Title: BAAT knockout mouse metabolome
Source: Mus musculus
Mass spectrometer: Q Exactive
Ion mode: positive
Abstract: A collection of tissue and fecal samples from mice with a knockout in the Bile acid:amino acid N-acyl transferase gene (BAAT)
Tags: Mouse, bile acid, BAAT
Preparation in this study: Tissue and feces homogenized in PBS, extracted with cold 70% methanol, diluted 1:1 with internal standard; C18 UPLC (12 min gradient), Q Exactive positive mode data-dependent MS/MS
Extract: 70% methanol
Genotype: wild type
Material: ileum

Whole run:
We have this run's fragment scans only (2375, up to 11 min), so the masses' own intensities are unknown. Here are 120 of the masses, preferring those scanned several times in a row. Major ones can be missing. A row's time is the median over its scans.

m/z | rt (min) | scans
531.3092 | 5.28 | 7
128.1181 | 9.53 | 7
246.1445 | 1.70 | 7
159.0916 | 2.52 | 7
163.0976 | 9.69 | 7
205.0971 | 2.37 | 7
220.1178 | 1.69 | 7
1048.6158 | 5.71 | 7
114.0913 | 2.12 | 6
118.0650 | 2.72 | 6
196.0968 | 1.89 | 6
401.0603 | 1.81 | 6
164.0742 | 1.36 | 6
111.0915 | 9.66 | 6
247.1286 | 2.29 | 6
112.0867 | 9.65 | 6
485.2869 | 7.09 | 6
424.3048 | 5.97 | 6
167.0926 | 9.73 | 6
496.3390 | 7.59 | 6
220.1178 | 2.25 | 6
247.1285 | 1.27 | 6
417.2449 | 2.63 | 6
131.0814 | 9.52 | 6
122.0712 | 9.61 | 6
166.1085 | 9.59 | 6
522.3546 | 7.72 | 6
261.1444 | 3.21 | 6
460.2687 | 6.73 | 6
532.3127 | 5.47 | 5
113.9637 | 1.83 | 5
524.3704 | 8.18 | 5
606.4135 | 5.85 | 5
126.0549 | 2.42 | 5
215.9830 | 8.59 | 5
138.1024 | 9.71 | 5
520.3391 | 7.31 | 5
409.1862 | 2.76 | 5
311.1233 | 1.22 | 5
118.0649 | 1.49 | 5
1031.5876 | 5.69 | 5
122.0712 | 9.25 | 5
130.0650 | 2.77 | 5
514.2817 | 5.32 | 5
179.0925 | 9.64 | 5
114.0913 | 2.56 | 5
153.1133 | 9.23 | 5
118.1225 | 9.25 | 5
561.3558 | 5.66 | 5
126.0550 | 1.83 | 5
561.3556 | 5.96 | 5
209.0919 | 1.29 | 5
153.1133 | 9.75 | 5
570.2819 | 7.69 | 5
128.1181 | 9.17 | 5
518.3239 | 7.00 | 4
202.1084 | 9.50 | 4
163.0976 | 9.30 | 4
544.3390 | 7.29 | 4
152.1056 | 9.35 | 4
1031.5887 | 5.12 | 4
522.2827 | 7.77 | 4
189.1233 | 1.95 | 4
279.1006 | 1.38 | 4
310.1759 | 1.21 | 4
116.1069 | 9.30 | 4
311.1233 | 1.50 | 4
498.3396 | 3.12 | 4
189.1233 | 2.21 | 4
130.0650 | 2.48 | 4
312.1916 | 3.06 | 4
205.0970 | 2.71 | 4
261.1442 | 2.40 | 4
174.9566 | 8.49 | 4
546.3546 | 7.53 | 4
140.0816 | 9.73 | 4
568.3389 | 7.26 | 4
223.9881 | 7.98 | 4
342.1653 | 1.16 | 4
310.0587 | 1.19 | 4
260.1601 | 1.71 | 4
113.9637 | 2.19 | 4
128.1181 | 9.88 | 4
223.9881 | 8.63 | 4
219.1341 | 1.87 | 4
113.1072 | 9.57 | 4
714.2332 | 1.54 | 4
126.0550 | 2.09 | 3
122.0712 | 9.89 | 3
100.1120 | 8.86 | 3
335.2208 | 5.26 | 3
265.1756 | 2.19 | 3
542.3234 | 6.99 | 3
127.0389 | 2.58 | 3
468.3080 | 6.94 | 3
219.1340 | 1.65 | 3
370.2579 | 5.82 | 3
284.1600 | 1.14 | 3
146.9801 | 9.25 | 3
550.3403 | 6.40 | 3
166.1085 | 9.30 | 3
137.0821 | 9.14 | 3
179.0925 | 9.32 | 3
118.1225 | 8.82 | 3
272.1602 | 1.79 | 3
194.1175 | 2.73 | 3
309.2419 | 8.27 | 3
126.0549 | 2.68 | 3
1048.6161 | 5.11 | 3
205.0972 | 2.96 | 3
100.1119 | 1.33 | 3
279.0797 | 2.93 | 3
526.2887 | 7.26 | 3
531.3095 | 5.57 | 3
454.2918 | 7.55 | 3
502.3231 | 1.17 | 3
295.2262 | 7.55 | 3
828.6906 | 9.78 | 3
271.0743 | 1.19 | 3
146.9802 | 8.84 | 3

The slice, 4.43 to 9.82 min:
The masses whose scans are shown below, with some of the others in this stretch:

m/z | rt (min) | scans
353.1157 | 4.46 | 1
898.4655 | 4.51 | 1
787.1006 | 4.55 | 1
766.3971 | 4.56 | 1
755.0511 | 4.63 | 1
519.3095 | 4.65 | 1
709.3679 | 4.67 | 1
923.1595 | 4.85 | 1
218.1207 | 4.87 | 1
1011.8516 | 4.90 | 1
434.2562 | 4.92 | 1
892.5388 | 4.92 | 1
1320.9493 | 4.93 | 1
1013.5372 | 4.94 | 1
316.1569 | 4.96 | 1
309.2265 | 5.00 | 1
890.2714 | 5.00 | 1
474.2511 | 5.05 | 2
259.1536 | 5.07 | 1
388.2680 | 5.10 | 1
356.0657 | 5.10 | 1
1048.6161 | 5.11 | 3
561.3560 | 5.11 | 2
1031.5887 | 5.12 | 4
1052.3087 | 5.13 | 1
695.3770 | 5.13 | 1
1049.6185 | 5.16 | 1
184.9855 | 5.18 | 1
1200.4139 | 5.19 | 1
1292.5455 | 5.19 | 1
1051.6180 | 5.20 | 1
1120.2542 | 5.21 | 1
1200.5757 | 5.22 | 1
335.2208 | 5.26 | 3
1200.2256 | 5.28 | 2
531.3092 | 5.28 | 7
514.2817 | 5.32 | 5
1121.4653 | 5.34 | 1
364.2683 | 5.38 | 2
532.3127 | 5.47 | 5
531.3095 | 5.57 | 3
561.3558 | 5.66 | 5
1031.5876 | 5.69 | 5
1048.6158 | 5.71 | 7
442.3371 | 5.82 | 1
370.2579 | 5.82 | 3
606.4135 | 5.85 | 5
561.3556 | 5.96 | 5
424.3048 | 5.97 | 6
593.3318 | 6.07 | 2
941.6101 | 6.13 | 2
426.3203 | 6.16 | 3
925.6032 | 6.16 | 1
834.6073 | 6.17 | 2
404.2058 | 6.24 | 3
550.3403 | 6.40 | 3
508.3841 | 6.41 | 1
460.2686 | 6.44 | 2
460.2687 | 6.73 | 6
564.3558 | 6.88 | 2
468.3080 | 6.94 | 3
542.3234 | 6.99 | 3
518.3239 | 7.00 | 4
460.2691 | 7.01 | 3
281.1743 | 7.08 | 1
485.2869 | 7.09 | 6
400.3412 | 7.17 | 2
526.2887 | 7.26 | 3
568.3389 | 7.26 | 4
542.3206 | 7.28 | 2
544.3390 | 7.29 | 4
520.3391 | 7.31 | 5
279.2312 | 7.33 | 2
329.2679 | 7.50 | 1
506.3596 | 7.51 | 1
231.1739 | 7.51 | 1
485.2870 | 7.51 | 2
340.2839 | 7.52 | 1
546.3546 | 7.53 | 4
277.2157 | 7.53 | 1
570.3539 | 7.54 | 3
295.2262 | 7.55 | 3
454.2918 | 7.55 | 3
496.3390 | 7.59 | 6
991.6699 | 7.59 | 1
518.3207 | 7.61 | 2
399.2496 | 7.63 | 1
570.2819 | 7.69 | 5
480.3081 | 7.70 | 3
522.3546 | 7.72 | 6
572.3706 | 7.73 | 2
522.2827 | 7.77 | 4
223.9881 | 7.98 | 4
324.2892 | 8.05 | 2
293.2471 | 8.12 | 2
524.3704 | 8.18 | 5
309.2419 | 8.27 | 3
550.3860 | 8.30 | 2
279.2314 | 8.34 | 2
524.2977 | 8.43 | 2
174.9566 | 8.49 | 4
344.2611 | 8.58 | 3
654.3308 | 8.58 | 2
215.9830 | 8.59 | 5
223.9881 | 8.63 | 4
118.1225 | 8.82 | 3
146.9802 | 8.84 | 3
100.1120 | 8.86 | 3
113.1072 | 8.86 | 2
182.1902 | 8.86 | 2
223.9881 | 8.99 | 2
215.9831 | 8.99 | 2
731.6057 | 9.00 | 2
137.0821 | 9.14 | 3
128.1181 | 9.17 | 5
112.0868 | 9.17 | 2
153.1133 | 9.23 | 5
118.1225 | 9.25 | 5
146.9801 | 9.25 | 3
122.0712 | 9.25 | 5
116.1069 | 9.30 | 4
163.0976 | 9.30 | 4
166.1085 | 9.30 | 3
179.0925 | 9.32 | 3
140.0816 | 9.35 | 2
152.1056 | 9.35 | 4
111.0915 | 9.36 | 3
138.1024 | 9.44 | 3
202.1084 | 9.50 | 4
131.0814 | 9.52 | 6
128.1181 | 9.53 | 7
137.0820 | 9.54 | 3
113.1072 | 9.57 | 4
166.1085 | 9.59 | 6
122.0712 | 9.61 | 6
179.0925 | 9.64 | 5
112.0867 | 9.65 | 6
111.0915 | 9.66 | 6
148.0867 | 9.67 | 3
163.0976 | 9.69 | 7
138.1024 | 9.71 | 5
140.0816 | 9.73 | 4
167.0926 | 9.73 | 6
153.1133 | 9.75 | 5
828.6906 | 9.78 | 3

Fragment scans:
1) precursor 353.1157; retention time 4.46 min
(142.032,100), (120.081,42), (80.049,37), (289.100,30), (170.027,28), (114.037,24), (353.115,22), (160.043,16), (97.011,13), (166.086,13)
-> Composition C16H21N2O5S+; not identified further.
Annotated peaks: m/z 353.115 C16H21N2O5S+ (precursor) | m/z 289.100 C15H17N2O2S+ loss of CH2O2 + H2O | m/z 170.027 C7H8NO2S+ | m/z 166.086 C9H12NO2+ | m/z 160.043 C6H10NO2S+ | m/z 142.032 C6H8NOS+ | m/z 120.081 C8H10N+ | m/z 114.037 C5H8NS+ | m/z 97.011 C5H5S+ | m/z 80.049 C5H6N+
Structure candidates for C16H22N2O6S [M+H-H2O]+, most likely first: O=C(O)CCC(O)NC(CS)C(=O)NC(Cc1ccccc1)C(=O)O (in silico) (0.13) | something else (0.87)

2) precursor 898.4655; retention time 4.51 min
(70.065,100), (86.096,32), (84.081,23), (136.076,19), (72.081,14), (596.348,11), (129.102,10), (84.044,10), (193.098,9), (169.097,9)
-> Low-mass fragments fit 136.076 C8H10NO+, 129.102 C6H13N2O+, 86.096 C5H12N+, 84.081 C5H10N+, 84.044 C4H6NO+, 72.081 C4H10N+, 70.065 C4H8N+. Possible markers: 136.076 (tyrosine immonium), 86.096 (leucine or isoleucine immonium), 84.081 (lysine or pipecolate immonium).

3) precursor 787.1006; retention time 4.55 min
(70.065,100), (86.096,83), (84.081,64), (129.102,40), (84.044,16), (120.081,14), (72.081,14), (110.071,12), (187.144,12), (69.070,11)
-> Low-mass fragments fit 129.102 C6H13N2O+, 120.081 C8H10N+, 110.071 C5H8N3+, 86.096 C5H12N+, 84.081 C5H10N+, 84.044 C4H6NO+, 72.081 C4H10N+, 70.065 C4H8N+, 69.070 C5H9+. Possible markers: 86.096 (leucine or isoleucine immonium), 84.081 (lysine or pipecolate immonium), 84.044 (glutamate or glutamine fragment).

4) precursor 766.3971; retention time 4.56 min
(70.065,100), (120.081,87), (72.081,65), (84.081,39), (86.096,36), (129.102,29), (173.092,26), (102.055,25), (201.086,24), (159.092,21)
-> Low-mass fragments fit 173.092 C7H13N2O3+, 159.092 C10H11N2+, 129.102 C6H13N2O+, 120.081 C8H10N+, 102.055 C4H8NO2+, 86.096 C5H12N+, 84.081 C5H10N+, 72.081 C4H10N+, 70.065 C4H8N+. Possible markers: 159.092 (tryptophan immonium), 120.081 (phenylalanine immonium), 86.096 (leucine or isoleucine immonium).

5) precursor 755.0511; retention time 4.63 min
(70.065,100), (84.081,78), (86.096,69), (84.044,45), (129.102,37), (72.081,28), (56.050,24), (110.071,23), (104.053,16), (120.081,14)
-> Low-mass fragments fit 129.102 C6H13N2O+, 120.081 C8H10N+, 110.071 C5H8N3+, 86.096 C5H12N+, 84.081 C5H10N+, 84.044 C4H6NO+, 72.081 C4H10N+, 70.065 C4H8N+, 56.050 C3H6N+. Possible markers: 110.071 (histidine immonium), 86.096 (leucine or isoleucine immonium), 84.081 (lysine or pipecolate immonium).

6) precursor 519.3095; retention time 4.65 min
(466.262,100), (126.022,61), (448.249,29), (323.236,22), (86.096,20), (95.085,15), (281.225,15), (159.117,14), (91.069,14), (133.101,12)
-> Likely formula C25H43NO7S ([M+NH4]+, ion C25H47N2O7S+).
Annotated peaks: m/z 466.262 C25H40NO5S+ loss of 2 H2O + NH3 | m/z 281.225 C21H29+ | m/z 159.117 C12H15+ | m/z 133.101 C10H13+ | m/z 126.022 C2H8NO3S+ | m/z 95.085 C7H11+ | m/z 86.096 C5H12N+
Structure candidates for C25H43NO7S [M+NH4]+, most likely first: CC(CC(=O)NCCS(=O)(=O)O)C1CCC2C3C(O)CC4CC(O)CCC4(C)C3CC(O)C12C (0.16) | CC(CC(=O)NCCS(=O)(=O)O)C1CCC2C3C(O)C(O)C4CC(O)CCC4(C)C3CCC12C (in silico) (0.12) | CC12CCC(O)CC1CC(O)C1C2CC(O)C2(C)C(CCCC(=O)NCCS(=O)(=O)O)CCC12 (0.04) | something else (0.68)

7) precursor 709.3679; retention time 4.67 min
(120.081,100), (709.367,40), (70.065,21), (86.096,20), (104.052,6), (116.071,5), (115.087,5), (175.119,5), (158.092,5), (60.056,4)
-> Low-mass fragments fit 120.081 C8H10N+, 116.071 C5H10NO2+, 115.087 C5H11N2O+, 86.096 C5H12N+, 70.065 C4H8N+. Possible markers: 120.081 (phenylalanine immonium), 86.096 (leucine or isoleucine immonium), 70.065 (proline immonium).

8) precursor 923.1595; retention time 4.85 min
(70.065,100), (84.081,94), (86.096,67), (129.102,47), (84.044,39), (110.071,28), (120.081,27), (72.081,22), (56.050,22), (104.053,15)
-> Low-mass fragments fit 129.102 C6H13N2O+, 120.081 C8H10N+, 110.071 C5H8N3+, 86.096 C5H12N+, 84.081 C5H10N+, 84.044 C4H6NO+, 72.081 C4H10N+, 70.065 C4H8N+, 56.050 C3H6N+. Possible markers: 120.081 (phenylalanine immonium), 110.071 (histidine immonium), 86.096 (leucine or isoleucine immonium).

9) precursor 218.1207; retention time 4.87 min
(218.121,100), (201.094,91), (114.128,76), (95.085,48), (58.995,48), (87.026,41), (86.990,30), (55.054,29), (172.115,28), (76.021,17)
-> Likely formula C10H19NO2S ([M+H]+, ion C10H20NO2S+).
Annotated peaks: m/z 218.121 C10H20NO2S+ (precursor) | m/z 201.094 C10H17O2S+ loss of NH3 | m/z 172.115 C9H18NS+ loss of CH2O2 | m/z 114.128 C7H16N+ | m/z 95.085 C7H11+ | m/z 87.026 C4H7S+ | m/z 86.990 C3H3OS+ | m/z 76.021 C2H6NS+ | m/z 58.995 C2H3S+ | m/z 55.054 C4H7+
Structure candidates for C10H19NO2S [M+H]+, most likely first: 2-hexyl-1,3-thiazolidine-4-carboxylic acid, CCCCCCC1NC(C(=O)O)CS1 (0.38) | something else (0.62)

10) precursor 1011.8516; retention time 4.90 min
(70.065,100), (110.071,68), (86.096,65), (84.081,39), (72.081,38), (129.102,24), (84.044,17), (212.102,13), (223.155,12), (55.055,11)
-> Low-mass fragments fit 129.102 C6H13N2O+, 110.071 C5H8N3+, 86.096 C5H12N+, 84.081 C5H10N+, 84.044 C4H6NO+, 72.081 C4H10N+, 70.065 C4H8N+, 55.055 C4H7+. Possible markers: 110.071 (histidine immonium), 86.096 (leucine or isoleucine immonium), 84.081 (lysine or pipecolate immonium).

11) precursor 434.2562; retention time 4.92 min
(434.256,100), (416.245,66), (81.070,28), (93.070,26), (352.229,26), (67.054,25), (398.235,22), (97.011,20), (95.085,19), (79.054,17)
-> Tentative composition C21H40NO6S+.
Annotated peaks: m/z 434.256 C21H40NO6S+ (precursor) | m/z 416.245 C21H38NO5S+ loss of H2O | m/z 398.235 C21H36NO4S+ loss of 2 H2O | m/z 352.229 C20H34NO2S+ | m/z 97.011 C5H5S+ | m/z 95.085 C7H11+ | m/z 93.070 C7H9+ | m/z 81.070 C6H9+ | m/z 79.054 C6H7+ | m/z 67.054 C5H7+

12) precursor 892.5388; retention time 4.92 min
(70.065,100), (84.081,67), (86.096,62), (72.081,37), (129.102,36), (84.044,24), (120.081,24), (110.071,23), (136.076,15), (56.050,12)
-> Low-mass fragments fit 136.076 C8H10NO+, 129.102 C6H13N2O+, 120.081 C8H10N+, 110.071 C5H8N3+, 86.096 C5H12N+, 84.081 C5H10N+, 84.044 C4H6NO+, 72.081 C4H10N+, 70.065 C4H8N+, 56.050 C3H6N+. Possible markers: 136.076 (tyrosine immonium), 120.081 (phenylalanine immonium), 110.071 (histidine immonium).

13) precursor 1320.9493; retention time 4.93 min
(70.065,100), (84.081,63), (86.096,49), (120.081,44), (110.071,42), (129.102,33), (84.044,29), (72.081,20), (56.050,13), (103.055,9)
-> Low-mass fragments fit 129.102 C6H13N2O+, 120.081 C8H10N+, 110.071 C5H8N3+, 103.055 C8H7+, 86.096 C5H12N+, 84.081 C5H10N+, 84.044 C4H6NO+, 72.081 C4H10N+, 70.065 C4H8N+, 56.050 C3H6N+. Possible markers: 120.081 (phenylalanine immonium), 110.071 (histidine immonium), 86.096 (leucine or isoleucine immonium).

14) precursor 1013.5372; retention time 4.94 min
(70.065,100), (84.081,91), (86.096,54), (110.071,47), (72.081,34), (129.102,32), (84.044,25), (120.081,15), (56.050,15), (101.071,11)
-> Tentative composition C46H85N4O16S2+. This ion alone may not settle the call.
Annotated peaks: m/z 129.102 C6H13N2O+ | m/z 120.081 C8H10N+ | m/z 110.071 C5H8N3+ | m/z 101.071 C4H9N2O+ | m/z 86.096 C5H12N+ | m/z 84.081 C5H10N+ | m/z 84.044 C4H6NO+ | m/z 72.081 C4H10N+ | m/z 70.065 C4H8N+ | m/z 56.050 C3H6N+

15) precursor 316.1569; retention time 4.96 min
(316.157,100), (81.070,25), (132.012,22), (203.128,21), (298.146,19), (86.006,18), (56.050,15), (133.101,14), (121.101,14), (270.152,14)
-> Composition C15H26NO4S+; not identified further.
Annotated peaks: m/z 316.157 C15H26NO4S+ (precursor) | m/z 298.146 C15H24NO3S+ loss of H2O | m/z 270.152 C14H24NO2S+ loss of CH2O2 | m/z 203.128 C10H19O4+ | m/z 133.101 C10H13+ | m/z 132.012 C4H6NO2S+ | m/z 121.101 C9H13+ | m/z 86.006 C3H4NS+ | m/z 81.070 C6H9+ | m/z 56.050 C3H6N+
Structure candidates for C15H25NO4S [M+H]+, most likely first: O=C(O)CCCCCCC=CCCC1NC(C(=O)O)CS1 (in silico) (0.11) | something else (0.89)

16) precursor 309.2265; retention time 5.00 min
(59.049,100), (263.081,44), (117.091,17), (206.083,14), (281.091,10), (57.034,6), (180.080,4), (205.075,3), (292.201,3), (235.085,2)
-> Likely formula C15H32O6 ([M+H]+, ion C15H33O6+).
Annotated peaks: m/z 117.091 C6H13O2+ | m/z 59.049 C3H7O+ | m/z 57.034 C3H5O+
Structure candidates for C15H32O6 [M+H]+, most likely first: PPG (5), CC(O)COC(C)COC(C)COC(C)COC(C)CO (0.11) | OCCCOCCCOCCCOCCCOCCCO (0.05) | something else (0.84)

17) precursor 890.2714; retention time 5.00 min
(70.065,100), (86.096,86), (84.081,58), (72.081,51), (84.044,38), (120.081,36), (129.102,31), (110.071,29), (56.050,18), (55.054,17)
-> Low-mass fragments fit 129.102 C6H13N2O+, 120.081 C8H10N+, 110.071 C5H8N3+, 86.096 C5H12N+, 84.081 C5H10N+, 84.044 C4H6NO+, 72.081 C4H10N+, 70.065 C4H8N+, 56.050 C3H6N+, 55.054 C4H7+. Possible markers: 120.081 (phenylalanine immonium), 110.071 (histidine immonium), 86.096 (leucine or isoleucine immonium).

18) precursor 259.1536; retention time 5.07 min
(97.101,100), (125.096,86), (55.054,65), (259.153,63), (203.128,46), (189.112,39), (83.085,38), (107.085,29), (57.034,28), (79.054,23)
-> Likely formula C13H22O5 ([M+H]+, ion C13H23O5+).
Annotated peaks: m/z 259.153 C13H23O5+ (precursor) | m/z 203.128 C10H19O4+ loss of C3H4O | m/z 189.112 C9H17O4+ loss of C4H6O | m/z 125.096 C8H13O+ | m/z 107.085 C8H11+ | m/z 97.101 C7H13+ | m/z 83.085 C6H11+ | m/z 79.054 C6H7+ | m/z 57.034 C3H5O+ | m/z 55.054 C4H7+
Structure candidates for C13H22O5 [M+H]+, most likely first: COC(=O)CCCCCCCC(=O)OCC1CO1 (in silico) (0.05) | 9-[(3-methyloxiran-2-yl)methoxy]-9-oxononanoic acid, CC1OC1COC(=O)CCCCCCCC(=O)O (0.04) | 10-(oxiran-2-ylmethoxy)-10-oxodecanoic acid, O=C(O)CCCCCCCCC(=O)OCC1CO1 (0.03) | something else (0.88)

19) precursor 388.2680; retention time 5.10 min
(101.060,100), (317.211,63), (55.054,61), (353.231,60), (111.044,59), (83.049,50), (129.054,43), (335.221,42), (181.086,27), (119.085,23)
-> Tentatively 6-keto-PGF1a, CCCCCC(O)C=CC1C(O)CC(O)C1CC(=O)CCCCC(=O)O (C20H34O6, [M+NH4]+).
Annotated peaks: m/z 353.231 C20H33O5+ loss of H2O + NH3 | m/z 335.221 C20H31O4+ loss of 2 H2O + NH3 | m/z 317.211 C20H29O3+ | m/z 181.086 C10H13O3+ | m/z 129.054 C6H9O3+ | m/z 119.085 C9H11+ | m/z 111.044 C6H7O2+ | m/z 101.060 C5H9O2+ | m/z 83.049 C5H7O+ | m/z 55.054 C4H7+
Structure candidates for C20H34O6 [M+NH4]+, most likely first: 6-keto-PGF1a, CCCCCC(O)C=CC1C(O)CC(O)C1CC(=O)CCCCC(=O)O (0.61) | CCCCCC(O)C=CC1C(O)CC2OC(C(O)CCCC(=O)O)CC21 (0.05) | CCCCCC=CCC(O)C=CC(O)C1CC(O)C(CCCC(=O)O)O1 (0.04) | something else (0.30)

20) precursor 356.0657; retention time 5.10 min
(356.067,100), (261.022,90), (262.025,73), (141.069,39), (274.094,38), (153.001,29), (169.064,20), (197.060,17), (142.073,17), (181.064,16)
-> Probably not a sample metabolite as such: calcium adduct ion, CaC10H21N2O7Cl+.

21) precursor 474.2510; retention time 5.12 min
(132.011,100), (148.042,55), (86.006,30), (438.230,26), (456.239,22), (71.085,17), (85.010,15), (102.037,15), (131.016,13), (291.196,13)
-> Likely formula C23H39NO7S ([M+H]+, ion C23H40NO7S+). Likely class: Carboxylic acids and derivatives.
Annotated peaks: m/z 456.239 C23H38NO6S+ loss of H2O | m/z 438.230 C23H36NO5S+ loss of 2 H2O | m/z 291.196 C18H27O3+ | m/z 148.042 C5H10NO2S+ | m/z 132.011 C4H6NO2S+ | m/z 131.016 C5H7O2S+ | m/z 102.037 C4H8NS+ | m/z 86.006 C3H4NS+ | m/z 85.010 C4H5S+ | m/z 71.085 C5H11+

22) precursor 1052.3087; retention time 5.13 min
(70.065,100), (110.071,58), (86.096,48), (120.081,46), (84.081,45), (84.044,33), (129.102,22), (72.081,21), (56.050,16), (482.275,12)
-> Low-mass fragments fit 129.102 C6H13N2O+, 120.081 C8H10N+, 110.071 C5H8N3+, 86.096 C5H12N+, 84.081 C5H10N+, 84.044 C4H6NO+, 72.081 C4H10N+, 70.065 C4H8N+, 56.050 C3H6N+. Possible markers: 120.081 (phenylalanine immonium), 110.071 (histidine immonium), 86.096 (leucine or isoleucine immonium).

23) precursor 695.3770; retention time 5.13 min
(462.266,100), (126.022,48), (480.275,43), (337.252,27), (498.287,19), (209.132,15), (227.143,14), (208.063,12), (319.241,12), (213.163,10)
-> Composition C32H59N2O12S+; not identified further.
Annotated peaks: m/z 498.287 C26H44NO6S+ | m/z 227.143 C16H19O+ | m/z 213.163 C16H21+ | m/z 208.063 C7H14NO4S+ | m/z 126.022 C2H8NO3S+

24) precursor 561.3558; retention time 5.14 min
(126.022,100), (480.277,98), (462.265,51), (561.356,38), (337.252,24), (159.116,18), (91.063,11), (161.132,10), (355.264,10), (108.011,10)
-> Tentative composition C28H53N2O7S+.
Annotated peaks: m/z 561.356 C28H53N2O7S+ (precursor) | m/z 480.277 C26H42NO5S+ | m/z 462.265 C26H40NO4S+ | m/z 337.252 C16H37N2O3S+ | m/z 161.132 C12H17+ | m/z 159.116 C12H15+ | m/z 126.022 C2H8NO3S+ | m/z 108.011 C2H6NO2S+

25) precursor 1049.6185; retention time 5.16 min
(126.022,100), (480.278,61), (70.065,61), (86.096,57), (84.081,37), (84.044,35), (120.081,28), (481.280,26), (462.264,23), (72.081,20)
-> Low-mass fragments fit 120.081 C8H10N+, 86.096 C5H12N+, 84.081 C5H10N+, 84.044 C4H6NO+, 72.081 C4H10N+, 70.065 C4H8N+. Possible markers: 120.081 (phenylalanine immonium), 86.096 (leucine or isoleucine immonium), 84.081 (lysine or pipecolate immonium).

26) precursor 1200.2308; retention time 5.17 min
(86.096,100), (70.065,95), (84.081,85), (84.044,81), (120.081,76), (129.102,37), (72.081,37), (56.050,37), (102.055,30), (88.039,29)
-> Low-mass fragments fit 129.102 C6H13N2O+, 120.081 C8H10N+, 102.055 C4H8NO2+, 88.039 C3H6NO2+, 86.096 C5H12N+, 84.081 C5H10N+, 84.044 C4H6NO+, 72.081 C4H10N+, 70.065 C4H8N+, 56.050 C3H6N+. Possible markers: 120.081 (phenylalanine immonium), 86.096 (leucine or isoleucine immonium), 84.081 (lysine or pipecolate immonium).

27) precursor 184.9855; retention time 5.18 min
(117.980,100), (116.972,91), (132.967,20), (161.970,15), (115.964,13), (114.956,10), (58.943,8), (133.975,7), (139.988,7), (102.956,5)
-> Likely inorganic or metal-containing ion.

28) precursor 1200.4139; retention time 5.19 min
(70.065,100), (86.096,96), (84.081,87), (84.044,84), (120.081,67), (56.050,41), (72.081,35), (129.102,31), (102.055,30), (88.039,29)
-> Low-mass fragments fit 129.102 C6H13N2O+, 120.081 C8H10N+, 102.055 C4H8NO2+, 88.039 C3H6NO2+, 86.096 C5H12N+, 84.081 C5H10N+, 84.044 C4H6NO+, 72.081 C4H10N+, 70.065 C4H8N+, 56.050 C3H6N+. Possible markers: 120.081 (phenylalanine immonium), 86.096 (leucine or isoleucine immonium), 84.081 (lysine or pipecolate immonium).

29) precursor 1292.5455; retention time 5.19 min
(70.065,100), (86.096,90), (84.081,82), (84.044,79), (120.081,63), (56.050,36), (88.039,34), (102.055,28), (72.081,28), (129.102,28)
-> Low-mass fragments fit 129.102 C6H13N2O+, 120.081 C8H10N+, 102.055 C4H8NO2+, 88.039 C3H6NO2+, 86.096 C5H12N+, 84.081 C5H10N+, 84.044 C4H6NO+, 72.081 C4H10N+, 70.065 C4H8N+, 56.050 C3H6N+. Possible markers: 120.081 (phenylalanine immonium), 86.096 (leucine or isoleucine immonium), 84.081 (lysine or pipecolate immonium).

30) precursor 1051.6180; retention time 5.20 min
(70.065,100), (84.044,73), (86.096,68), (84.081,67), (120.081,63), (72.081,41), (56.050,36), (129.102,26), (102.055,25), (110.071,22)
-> Low-mass fragments fit 129.102 C6H13N2O+, 120.081 C8H10N+, 110.071 C5H8N3+, 102.055 C4H8NO2+, 86.096 C5H12N+, 84.081 C5H10N+, 84.044 C4H6NO+, 72.081 C4H10N+, 70.065 C4H8N+, 56.050 C3H6N+. Possible markers: 120.081 (phenylalanine immonium), 110.071 (histidine immonium), 86.096 (leucine or isoleucine immonium).

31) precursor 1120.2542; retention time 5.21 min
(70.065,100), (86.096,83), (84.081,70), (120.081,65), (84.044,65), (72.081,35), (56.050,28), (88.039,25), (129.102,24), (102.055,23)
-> Low-mass fragments fit 129.102 C6H13N2O+, 120.081 C8H10N+, 102.055 C4H8NO2+, 88.039 C3H6NO2+, 86.096 C5H12N+, 84.081 C5H10N+, 84.044 C4H6NO+, 72.081 C4H10N+, 70.065 C4H8N+, 56.050 C3H6N+. Possible markers: 120.081 (phenylalanine immonium), 86.096 (leucine or isoleucine immonium), 84.081 (lysine or pipecolate immonium).

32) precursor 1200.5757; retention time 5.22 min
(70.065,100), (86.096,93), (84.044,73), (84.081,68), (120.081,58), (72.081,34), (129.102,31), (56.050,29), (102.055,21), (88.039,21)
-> Low-mass fragments fit 129.102 C6H13N2O+, 120.081 C8H10N+, 102.055 C4H8NO2+, 88.039 C3H6NO2+, 86.096 C5H12N+, 84.081 C5H10N+, 84.044 C4H6NO+, 72.081 C4H10N+, 70.065 C4H8N+, 56.050 C3H6N+. Possible markers: 120.081 (phenylalanine immonium), 86.096 (leucine or isoleucine immonium), 84.081 (lysine or pipecolate immonium).

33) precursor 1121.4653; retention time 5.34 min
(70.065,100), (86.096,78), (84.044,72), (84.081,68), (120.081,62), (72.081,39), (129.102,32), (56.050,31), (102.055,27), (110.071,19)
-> Low-mass fragments fit 129.102 C6H13N2O+, 120.081 C8H10N+, 110.071 C5H8N3+, 102.055 C4H8NO2+, 86.096 C5H12N+, 84.081 C5H10N+, 84.044 C4H6NO+, 72.081 C4H10N+, 70.065 C4H8N+, 56.050 C3H6N+. Possible markers: 120.081 (phenylalanine immonium), 110.071 (histidine immonium), 86.096 (leucine or isoleucine immonium).

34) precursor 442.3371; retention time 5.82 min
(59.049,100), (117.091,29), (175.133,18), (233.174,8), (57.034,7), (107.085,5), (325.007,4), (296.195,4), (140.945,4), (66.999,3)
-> [M+NH4]+ of C21H44O8, probably PPG (7), CC(O)COC(C)COC(C)COC(C)COC(C)COC(C)COC(C)CO.
Annotated peaks: m/z 233.174 C12H25O4+ | m/z 175.133 C9H19O3+ | m/z 117.091 C6H13O2+ | m/z 107.085 C8H11+ | m/z 59.049 C3H7O+ | m/z 57.034 C3H5O+
Structure candidates for C21H44O8 [M+NH4]+, most likely first: PPG (7), CC(O)COC(C)COC(C)COC(C)COC(C)COC(C)COC(C)CO (0.84) | CC(O)COCC(C)OCC(C)OCC(C)OCC(C)OCC(C)OCC(C)O (0.03) | something else (0.13)

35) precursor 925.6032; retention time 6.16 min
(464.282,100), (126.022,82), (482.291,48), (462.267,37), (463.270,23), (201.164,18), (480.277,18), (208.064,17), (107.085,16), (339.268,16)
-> Tentative composition C54H85O12+. This ion alone may not settle the call.

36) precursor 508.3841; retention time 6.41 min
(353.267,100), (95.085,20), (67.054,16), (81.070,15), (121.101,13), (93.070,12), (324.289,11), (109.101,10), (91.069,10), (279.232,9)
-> Low-mass fragments fit 121.101 C9H13+, 109.101 C8H13+, 95.085 C7H11+, 93.070 C7H9+, 81.070 C6H9+, 67.054 C5H7+.

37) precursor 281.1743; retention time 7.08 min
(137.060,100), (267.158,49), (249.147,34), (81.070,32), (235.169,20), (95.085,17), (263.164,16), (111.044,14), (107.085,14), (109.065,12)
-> Likely formula C16H24O4 ([M+H]+, ion C16H25O4+).
Annotated peaks: m/z 267.158 C15H23O4+ loss of CH2 | m/z 263.164 C16H23O3+ loss of H2O | m/z 235.169 C15H23O2+ loss of CH2O2 | m/z 137.060 C8H9O2+ | m/z 111.044 C6H7O2+ | m/z 109.065 C7H9O+ | m/z 107.085 C8H11+ | m/z 95.085 C7H11+ | m/z 81.070 C6H9+

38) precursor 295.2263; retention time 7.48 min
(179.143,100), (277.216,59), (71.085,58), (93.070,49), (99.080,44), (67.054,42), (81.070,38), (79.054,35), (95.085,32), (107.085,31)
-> [M+H]+ of FA 18:3;O, C18H30O3; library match, given at the level the spectrum supports. Only the carbons, unsaturation and extra oxygens of the chain are known.
Annotated peaks: m/z 277.216 C18H29O2+ loss of H2O | m/z 179.143 C12H19O+ | m/z 107.085 C8H11+ | m/z 99.080 C6H11O+ | m/z 95.085 C7H11+ | m/z 93.070 C7H9+ | m/z 81.070 C6H9+ | m/z 79.054 C6H7+ | m/z 71.085 C5H11+ | m/z 67.054 C5H7+

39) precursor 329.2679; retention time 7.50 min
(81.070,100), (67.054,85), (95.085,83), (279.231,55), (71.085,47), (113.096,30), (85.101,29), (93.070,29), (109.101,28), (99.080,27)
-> Likely formula C19H36O4 ([M+H]+, ion C19H37O4+).
Annotated peaks: m/z 279.231 C18H31O2+ | m/z 113.096 C7H13O+ | m/z 109.101 C8H13+ | m/z 99.080 C6H11O+ | m/z 95.085 C7H11+ | m/z 93.070 C7H9+ | m/z 85.101 C6H13+ | m/z 81.070 C6H9+ | m/z 71.085 C5H11+ | m/z 67.054 C5H7+

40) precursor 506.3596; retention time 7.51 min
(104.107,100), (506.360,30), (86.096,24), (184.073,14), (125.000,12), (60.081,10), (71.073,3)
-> Likely formula C26H52NO6P ([M+H]+, ion C26H53NO6P+). Likely class: Glycerophospholipids.
Annotated peaks: m/z 506.360 C26H53NO6P+ (precursor) | m/z 184.073 C5H15NO4P+ | m/z 125.000 C2H6O4P+ | m/z 104.107 C5H14NO+ | m/z 86.096 C5H12N+ | m/z 60.081 C3H10N+

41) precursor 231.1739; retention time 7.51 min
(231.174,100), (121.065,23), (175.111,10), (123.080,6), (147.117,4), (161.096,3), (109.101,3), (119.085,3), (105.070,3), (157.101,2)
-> Composition C16H23O+; not identified further. Possibly formed in the source.
Annotated peaks: m/z 231.174 C16H23O+ (precursor) | m/z 175.111 C12H15O+ loss of C4H8 | m/z 161.096 C11H13O+ loss of C5H10 | m/z 157.101 C12H13+ loss of C4H10O | m/z 147.117 C11H15+ loss of C5H8O | m/z 123.080 C8H11O+ | m/z 121.065 C8H9O+ | m/z 119.085 C9H11+ | m/z 109.101 C8H13+ | m/z 105.070 C8H9+

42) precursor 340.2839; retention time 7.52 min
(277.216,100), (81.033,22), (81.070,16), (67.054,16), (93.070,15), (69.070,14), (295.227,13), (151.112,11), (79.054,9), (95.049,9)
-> Likely formula C20H34O3 ([M+NH4]+, ion C20H38NO3+).
Annotated peaks: m/z 295.227 C18H31O3+ loss of C2H7N | m/z 277.216 C18H29O2+ | m/z 151.112 C10H15O+ | m/z 95.049 C6H7O+ | m/z 93.070 C7H9+ | m/z 81.070 C6H9+ | m/z 81.033 C5H5O+ | m/z 79.054 C6H7+ | m/z 69.070 C5H9+ | m/z 67.054 C5H7+

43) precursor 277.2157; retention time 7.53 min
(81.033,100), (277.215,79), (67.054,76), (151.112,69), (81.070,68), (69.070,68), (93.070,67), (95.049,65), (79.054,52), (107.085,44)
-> Elutes with scan 38, and together they fit one molecule, C18H30O3, as [M+H]+ there and [M+H-H2O]+ here. That would make the ion C18H29O2+.
Annotated peaks: m/z 277.215 C18H29O2+ (precursor) | m/z 151.112 C10H15O+ | m/z 107.085 C8H11+ | m/z 95.049 C6H7O+ | m/z 93.070 C7H9+ | m/z 81.070 C6H9+ | m/z 81.033 C5H5O+ | m/z 79.054 C6H7+ | m/z 69.070 C5H9+ | m/z 67.054 C5H7+

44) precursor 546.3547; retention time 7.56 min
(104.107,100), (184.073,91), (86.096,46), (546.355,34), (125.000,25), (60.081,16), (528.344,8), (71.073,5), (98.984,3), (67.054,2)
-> lysophosphatidylcholine; LPC 20:3; C28H52NO7P; [M+H]+.
Annotated peaks: m/z 546.355 C28H53NO7P+ (precursor) | m/z 528.344 C28H51NO6P+ loss of H2O | m/z 184.073 C5H15NO4P+ | m/z 125.000 C2H6O4P+ | m/z 104.107 C5H14NO+ | m/z 86.096 C5H12N+ | m/z 60.081 C3H10N+

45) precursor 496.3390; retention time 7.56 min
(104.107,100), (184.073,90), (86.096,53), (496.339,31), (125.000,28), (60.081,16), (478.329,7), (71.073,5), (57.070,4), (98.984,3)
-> lysophosphatidylcholine; LPC 16:0; C24H50NO7P; [M+H]+.
Annotated peaks: m/z 496.339 C24H51NO7P+ (precursor) | m/z 478.329 C24H49NO6P+ loss of H2O | m/z 184.073 C5H15NO4P+ | m/z 125.000 C2H6O4P+ | m/z 104.107 C5H14NO+ | m/z 86.096 C5H12N+ | m/z 60.081 C3H10N+

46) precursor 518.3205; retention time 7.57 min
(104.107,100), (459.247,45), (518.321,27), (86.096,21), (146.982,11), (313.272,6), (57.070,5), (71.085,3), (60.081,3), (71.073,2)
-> Elutes with scan 45, and the two masses fit one molecule, C24H50NO7P, as [M+H]+ there and [M+Na]+ here. C24H50NO7P, seen as [M+Na]+: LPC 16:0.
Annotated peaks: m/z 518.321 C24H50NNaO7P+ (precursor) | m/z 459.247 C21H41NaO7P+ loss of C3H9N | m/z 313.272 C19H37O3+ | m/z 146.982 C2H5NaO4P+ | m/z 104.107 C5H14NO+ | m/z 86.096 C5H12N+ | m/z 71.085 C5H11+ | m/z 60.081 C3H10N+ | m/z 57.070 C4H9+

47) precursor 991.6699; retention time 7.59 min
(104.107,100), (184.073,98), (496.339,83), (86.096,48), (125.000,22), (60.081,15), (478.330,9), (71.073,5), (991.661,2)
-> Comes out with scan 45, and together they fit one molecule, C24H50NO7P, as [M+H]+ there and [2M+H]+ here. That would make the ion C48H101N2O14P2+.
Annotated peaks: m/z 991.661 C48H101N2O14P2+ (precursor) | m/z 496.339 C24H51NO7P+ | m/z 184.073 C5H15NO4P+ | m/z 125.000 C2H6O4P+ | m/z 104.107 C5H14NO+ | m/z 86.096 C5H12N+ | m/z 60.081 C3H10N+

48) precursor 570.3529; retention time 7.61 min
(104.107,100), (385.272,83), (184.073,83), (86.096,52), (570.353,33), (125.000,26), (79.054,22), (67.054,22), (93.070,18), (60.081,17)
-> Fragments are those of a lysophosphatidylcholine. Mass fits LPC 22:5, C30H52NO7P, as [M+H]+.
Annotated peaks: m/z 570.353 C30H53NO7P+ (precursor) | m/z 184.073 C5H15NO4P+ | m/z 125.000 C2H6O4P+ | m/z 104.107 C5H14NO+ | m/z 93.070 C7H9+ | m/z 86.096 C5H12N+ | m/z 79.054 C6H7+ | m/z 67.054 C5H7+ | m/z 60.081 C3H10N+

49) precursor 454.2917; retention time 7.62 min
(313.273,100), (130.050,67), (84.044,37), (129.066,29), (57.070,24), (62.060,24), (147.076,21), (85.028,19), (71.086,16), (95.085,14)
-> Level 3: LPE 16:0 | C21H44NO7P | [M+H]+.
Annotated peaks: m/z 313.273 C19H37O3+ | m/z 130.050 C5H8NO3+ | m/z 95.085 C7H11+ | m/z 85.028 C4H5O2+ | m/z 84.044 C4H6NO+ | m/z 71.086 C5H11+ | m/z 62.060 C2H8NO+ | m/z 57.070 C4H9+

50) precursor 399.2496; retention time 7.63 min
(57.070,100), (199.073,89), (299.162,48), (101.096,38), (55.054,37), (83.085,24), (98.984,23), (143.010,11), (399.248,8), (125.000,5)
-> Best structure, with high confidence: Tri(butoxyethyl)phosphate, CCCCOCCOP(=O)(OCCOCCCC)OCCOCCCC (C18H39O7P, [M+H]+).
Annotated peaks: m/z 399.248 C18H40O7P+ (precursor) | m/z 299.162 C12H28O6P+ (piece *OP(=O)(OCCOCCCC)OCCOCCCC) | m/z 199.073 C6H16O5P+ | m/z 143.010 C2H8O5P+ | m/z 125.000 C2H6O4P+ | m/z 101.096 C6H13O+ (piece *CCOCCCC) | m/z 98.984 H4O4P+ | m/z 83.085 C6H11+ | m/z 57.070 C4H9+ (piece *CCCC) | m/z 55.054 C4H7+
Structure candidates for C18H39O7P [M+H]+, most likely first: Tri(butoxyethyl)phosphate, CCCCOCCOP(=O)(OCCOCCCC)OCCOCCCC (0.97) | something else (0.03)

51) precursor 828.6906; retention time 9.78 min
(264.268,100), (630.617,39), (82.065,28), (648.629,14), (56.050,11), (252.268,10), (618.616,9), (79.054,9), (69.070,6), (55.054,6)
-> Likely formula C48H93NO9 ([M+H]+, ion C48H94NO9+).
Annotated peaks: m/z 648.629 C42H82NO3+ | m/z 630.617 C42H80NO2+ | m/z 618.616 C41H80NO2+ | m/z 264.268 C18H34N+ | m/z 252.268 C17H34N+ | m/z 82.065 C5H8N+ | m/z 79.054 C6H7+ | m/z 69.070 C5H9+ | m/z 56.050 C3H6N+ | m/z 55.054 C4H7+

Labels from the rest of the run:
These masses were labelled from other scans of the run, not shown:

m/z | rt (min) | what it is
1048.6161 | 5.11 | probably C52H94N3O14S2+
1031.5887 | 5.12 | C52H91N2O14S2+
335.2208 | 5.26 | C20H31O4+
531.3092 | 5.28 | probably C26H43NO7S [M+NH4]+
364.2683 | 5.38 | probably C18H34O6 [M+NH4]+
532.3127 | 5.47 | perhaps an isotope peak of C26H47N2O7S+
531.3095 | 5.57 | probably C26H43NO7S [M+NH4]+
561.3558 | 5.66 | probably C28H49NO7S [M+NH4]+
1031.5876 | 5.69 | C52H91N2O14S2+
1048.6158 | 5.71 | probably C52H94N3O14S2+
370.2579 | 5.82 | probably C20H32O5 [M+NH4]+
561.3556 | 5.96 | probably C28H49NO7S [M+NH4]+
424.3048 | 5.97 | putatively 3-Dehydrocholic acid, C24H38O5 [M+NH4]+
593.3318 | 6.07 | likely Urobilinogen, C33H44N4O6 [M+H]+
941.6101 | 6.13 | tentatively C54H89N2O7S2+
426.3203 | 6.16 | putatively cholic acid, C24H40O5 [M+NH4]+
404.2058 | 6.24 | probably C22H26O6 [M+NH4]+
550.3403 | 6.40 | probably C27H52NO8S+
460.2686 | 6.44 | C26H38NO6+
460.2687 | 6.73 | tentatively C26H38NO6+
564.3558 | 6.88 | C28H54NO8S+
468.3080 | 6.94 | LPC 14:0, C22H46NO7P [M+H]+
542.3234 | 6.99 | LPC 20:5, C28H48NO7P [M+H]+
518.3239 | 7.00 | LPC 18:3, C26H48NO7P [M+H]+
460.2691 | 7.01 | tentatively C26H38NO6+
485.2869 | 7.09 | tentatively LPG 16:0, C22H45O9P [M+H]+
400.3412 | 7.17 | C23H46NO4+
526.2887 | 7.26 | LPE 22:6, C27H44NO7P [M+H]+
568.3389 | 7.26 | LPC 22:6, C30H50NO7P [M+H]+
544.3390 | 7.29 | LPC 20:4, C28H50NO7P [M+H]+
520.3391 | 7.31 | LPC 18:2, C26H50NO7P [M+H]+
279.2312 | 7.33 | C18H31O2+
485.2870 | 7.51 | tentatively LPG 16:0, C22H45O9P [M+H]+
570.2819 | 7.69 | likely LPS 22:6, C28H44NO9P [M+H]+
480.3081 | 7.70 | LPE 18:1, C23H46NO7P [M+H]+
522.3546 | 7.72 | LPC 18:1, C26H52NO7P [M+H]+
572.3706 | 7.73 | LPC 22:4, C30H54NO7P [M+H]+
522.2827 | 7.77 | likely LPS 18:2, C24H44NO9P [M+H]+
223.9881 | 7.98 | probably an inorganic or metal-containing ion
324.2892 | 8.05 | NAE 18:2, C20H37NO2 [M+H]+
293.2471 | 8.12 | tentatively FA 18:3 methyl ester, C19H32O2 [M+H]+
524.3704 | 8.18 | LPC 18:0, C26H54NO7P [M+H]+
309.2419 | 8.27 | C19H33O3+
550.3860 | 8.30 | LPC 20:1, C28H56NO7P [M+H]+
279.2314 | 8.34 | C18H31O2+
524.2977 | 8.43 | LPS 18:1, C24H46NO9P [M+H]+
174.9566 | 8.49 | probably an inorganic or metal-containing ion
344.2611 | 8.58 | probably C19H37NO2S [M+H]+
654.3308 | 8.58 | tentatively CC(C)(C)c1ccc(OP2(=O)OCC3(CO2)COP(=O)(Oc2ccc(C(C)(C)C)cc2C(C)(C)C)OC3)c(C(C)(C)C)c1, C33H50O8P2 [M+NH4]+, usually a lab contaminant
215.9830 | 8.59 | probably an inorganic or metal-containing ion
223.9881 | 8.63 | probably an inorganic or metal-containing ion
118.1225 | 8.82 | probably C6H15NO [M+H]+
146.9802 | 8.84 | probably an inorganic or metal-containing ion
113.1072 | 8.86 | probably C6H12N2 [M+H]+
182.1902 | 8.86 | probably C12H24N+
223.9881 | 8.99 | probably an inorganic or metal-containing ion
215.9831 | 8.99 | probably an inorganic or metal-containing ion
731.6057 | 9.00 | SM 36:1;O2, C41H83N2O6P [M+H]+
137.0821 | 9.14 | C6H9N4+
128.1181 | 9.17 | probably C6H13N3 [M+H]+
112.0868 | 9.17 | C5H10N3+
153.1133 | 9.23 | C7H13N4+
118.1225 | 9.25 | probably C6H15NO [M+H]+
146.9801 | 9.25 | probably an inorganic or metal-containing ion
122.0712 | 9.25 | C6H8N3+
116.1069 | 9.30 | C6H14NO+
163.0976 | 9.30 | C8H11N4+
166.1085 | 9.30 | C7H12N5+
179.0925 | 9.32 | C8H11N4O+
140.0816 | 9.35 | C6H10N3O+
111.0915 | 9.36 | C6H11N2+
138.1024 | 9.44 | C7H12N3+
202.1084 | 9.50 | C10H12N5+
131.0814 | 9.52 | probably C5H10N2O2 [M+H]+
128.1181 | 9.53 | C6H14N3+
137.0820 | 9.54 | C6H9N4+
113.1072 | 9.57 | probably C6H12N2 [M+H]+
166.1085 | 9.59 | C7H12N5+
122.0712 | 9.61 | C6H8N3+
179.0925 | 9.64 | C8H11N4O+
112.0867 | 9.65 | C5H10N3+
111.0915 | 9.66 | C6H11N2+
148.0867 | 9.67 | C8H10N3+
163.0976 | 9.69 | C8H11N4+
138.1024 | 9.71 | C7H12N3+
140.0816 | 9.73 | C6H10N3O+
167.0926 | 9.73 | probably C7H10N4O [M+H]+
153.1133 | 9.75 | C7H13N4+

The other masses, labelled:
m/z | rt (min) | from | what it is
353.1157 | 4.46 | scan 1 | C16H21N2O5S+
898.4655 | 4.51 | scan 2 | unknown
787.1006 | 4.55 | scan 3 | unknown
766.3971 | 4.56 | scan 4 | unknown
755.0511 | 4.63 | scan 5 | unknown
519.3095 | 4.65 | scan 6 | probably C25H43NO7S [M+NH4]+
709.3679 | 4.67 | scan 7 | unknown
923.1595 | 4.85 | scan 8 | unknown
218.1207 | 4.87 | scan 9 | probably C10H19NO2S [M+H]+
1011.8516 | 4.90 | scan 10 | unknown
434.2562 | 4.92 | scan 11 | tentatively C21H40NO6S+
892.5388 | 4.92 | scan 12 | unknown
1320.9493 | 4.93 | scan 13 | unknown
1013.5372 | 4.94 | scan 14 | tentatively C46H85N4O16S2+
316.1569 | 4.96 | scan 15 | C15H26NO4S+
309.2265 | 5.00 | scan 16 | probably C15H32O6 [M+H]+
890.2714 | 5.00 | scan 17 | unknown
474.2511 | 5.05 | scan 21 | probably C23H39NO7S [M+H]+
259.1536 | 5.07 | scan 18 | probably C13H22O5 [M+H]+
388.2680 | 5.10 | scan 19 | tentatively 6-keto-PGF1a, C20H34O6 [M+NH4]+
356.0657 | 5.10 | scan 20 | probably a calcium adduct ion
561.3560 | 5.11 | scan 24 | tentatively C28H53N2O7S+
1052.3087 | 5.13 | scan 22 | unknown
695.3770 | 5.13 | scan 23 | C32H59N2O12S+
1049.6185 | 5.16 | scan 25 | unknown
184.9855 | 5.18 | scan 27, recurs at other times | probably an inorganic or metal-containing ion (perhaps background, or a peak's tail)
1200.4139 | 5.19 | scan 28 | unknown
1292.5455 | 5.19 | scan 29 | unknown
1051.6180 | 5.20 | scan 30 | unknown
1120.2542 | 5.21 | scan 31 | unknown
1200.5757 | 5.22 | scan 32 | unknown
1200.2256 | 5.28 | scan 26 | unknown
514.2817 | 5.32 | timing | probably [M+H]+ of the molecule that gives 531.3092 (C26H43NO7S)
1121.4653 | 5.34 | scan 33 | unknown
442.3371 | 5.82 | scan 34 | likely PPG (7), C21H44O8 [M+NH4]+, usually a lab contaminant
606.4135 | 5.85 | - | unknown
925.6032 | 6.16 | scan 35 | tentatively C54H85O12+
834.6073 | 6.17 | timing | probably [2M+NH4]+ of the molecule that gives 426.3203 (putatively cholic acid)
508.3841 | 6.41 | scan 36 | unknown
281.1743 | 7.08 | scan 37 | probably C16H24O4 [M+H]+
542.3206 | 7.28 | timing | probably [M+Na]+ of the molecule that gives 520.3391 (LPC 18:2)
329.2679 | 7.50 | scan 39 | probably C19H36O4 [M+H]+
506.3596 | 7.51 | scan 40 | probably C26H52NO6P [M+H]+
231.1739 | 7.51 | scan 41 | C16H23O+
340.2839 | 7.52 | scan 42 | probably C20H34O3 [M+NH4]+
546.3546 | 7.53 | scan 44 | LPC 20:3, C28H52NO7P [M+H]+
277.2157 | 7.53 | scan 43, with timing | probably [M+H-H2O]+ of the molecule that gives 295.2262 (putatively FA 18:3;O)
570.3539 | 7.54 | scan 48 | LPC 22:5, C30H52NO7P [M+H]+
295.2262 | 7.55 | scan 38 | putatively FA 18:3;O, C18H30O3 [M+H]+
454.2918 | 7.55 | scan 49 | LPE 16:0, C21H44NO7P [M+H]+
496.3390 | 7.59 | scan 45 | LPC 16:0, C24H50NO7P [M+H]+
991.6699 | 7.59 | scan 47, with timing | probably [2M+H]+ of the molecule that gives 496.3390 (LPC 16:0)
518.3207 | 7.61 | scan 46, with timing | probably [M+Na]+ of the molecule that gives 496.3390 (LPC 16:0)
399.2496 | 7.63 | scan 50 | Tri(butoxyethyl)phosphate, C18H39O7P [M+H]+, usually a lab contaminant
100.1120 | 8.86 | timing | probably [M+H-H2O]+ of the molecule that gives 118.1225 (C6H15NO)
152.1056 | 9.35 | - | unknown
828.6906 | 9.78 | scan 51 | probably C48H93NO9 [M+H]+

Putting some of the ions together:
- At 5.28 min, 2 masses probably come from one molecule, C26H43NO7S: 531.3092 [M+NH4]+ and 514.2817 [M+H]+.
- At 6.16 min, 2 masses probably come from one molecule, putatively cholic acid (C24H40O5): 426.3203 [M+NH4]+ and 834.6073 [2M+NH4]+.
- At 7.31 min, 2 masses probably come from one molecule, LPC 18:2 (C26H50NO7P): 520.3391 [M+H]+ and 542.3206 [M+Na]+.
- At 7.55 min, 2 masses probably come from one molecule, putatively FA 18:3;O (C18H30O3): 295.2262 [M+H]+ and 277.2157 [M+H-H2O]+.
- At 7.59 min, 3 masses probably come from one molecule, LPC 16:0 (C24H50NO7P): 496.3390 [M+H]+, 518.3207 [M+Na]+ and 991.6699 [2M+H]+.
- At 8.82 min, 2 masses probably come from one molecule, C6H15NO: 118.1225 [M+H]+ and 100.1120 [M+H-H2O]+.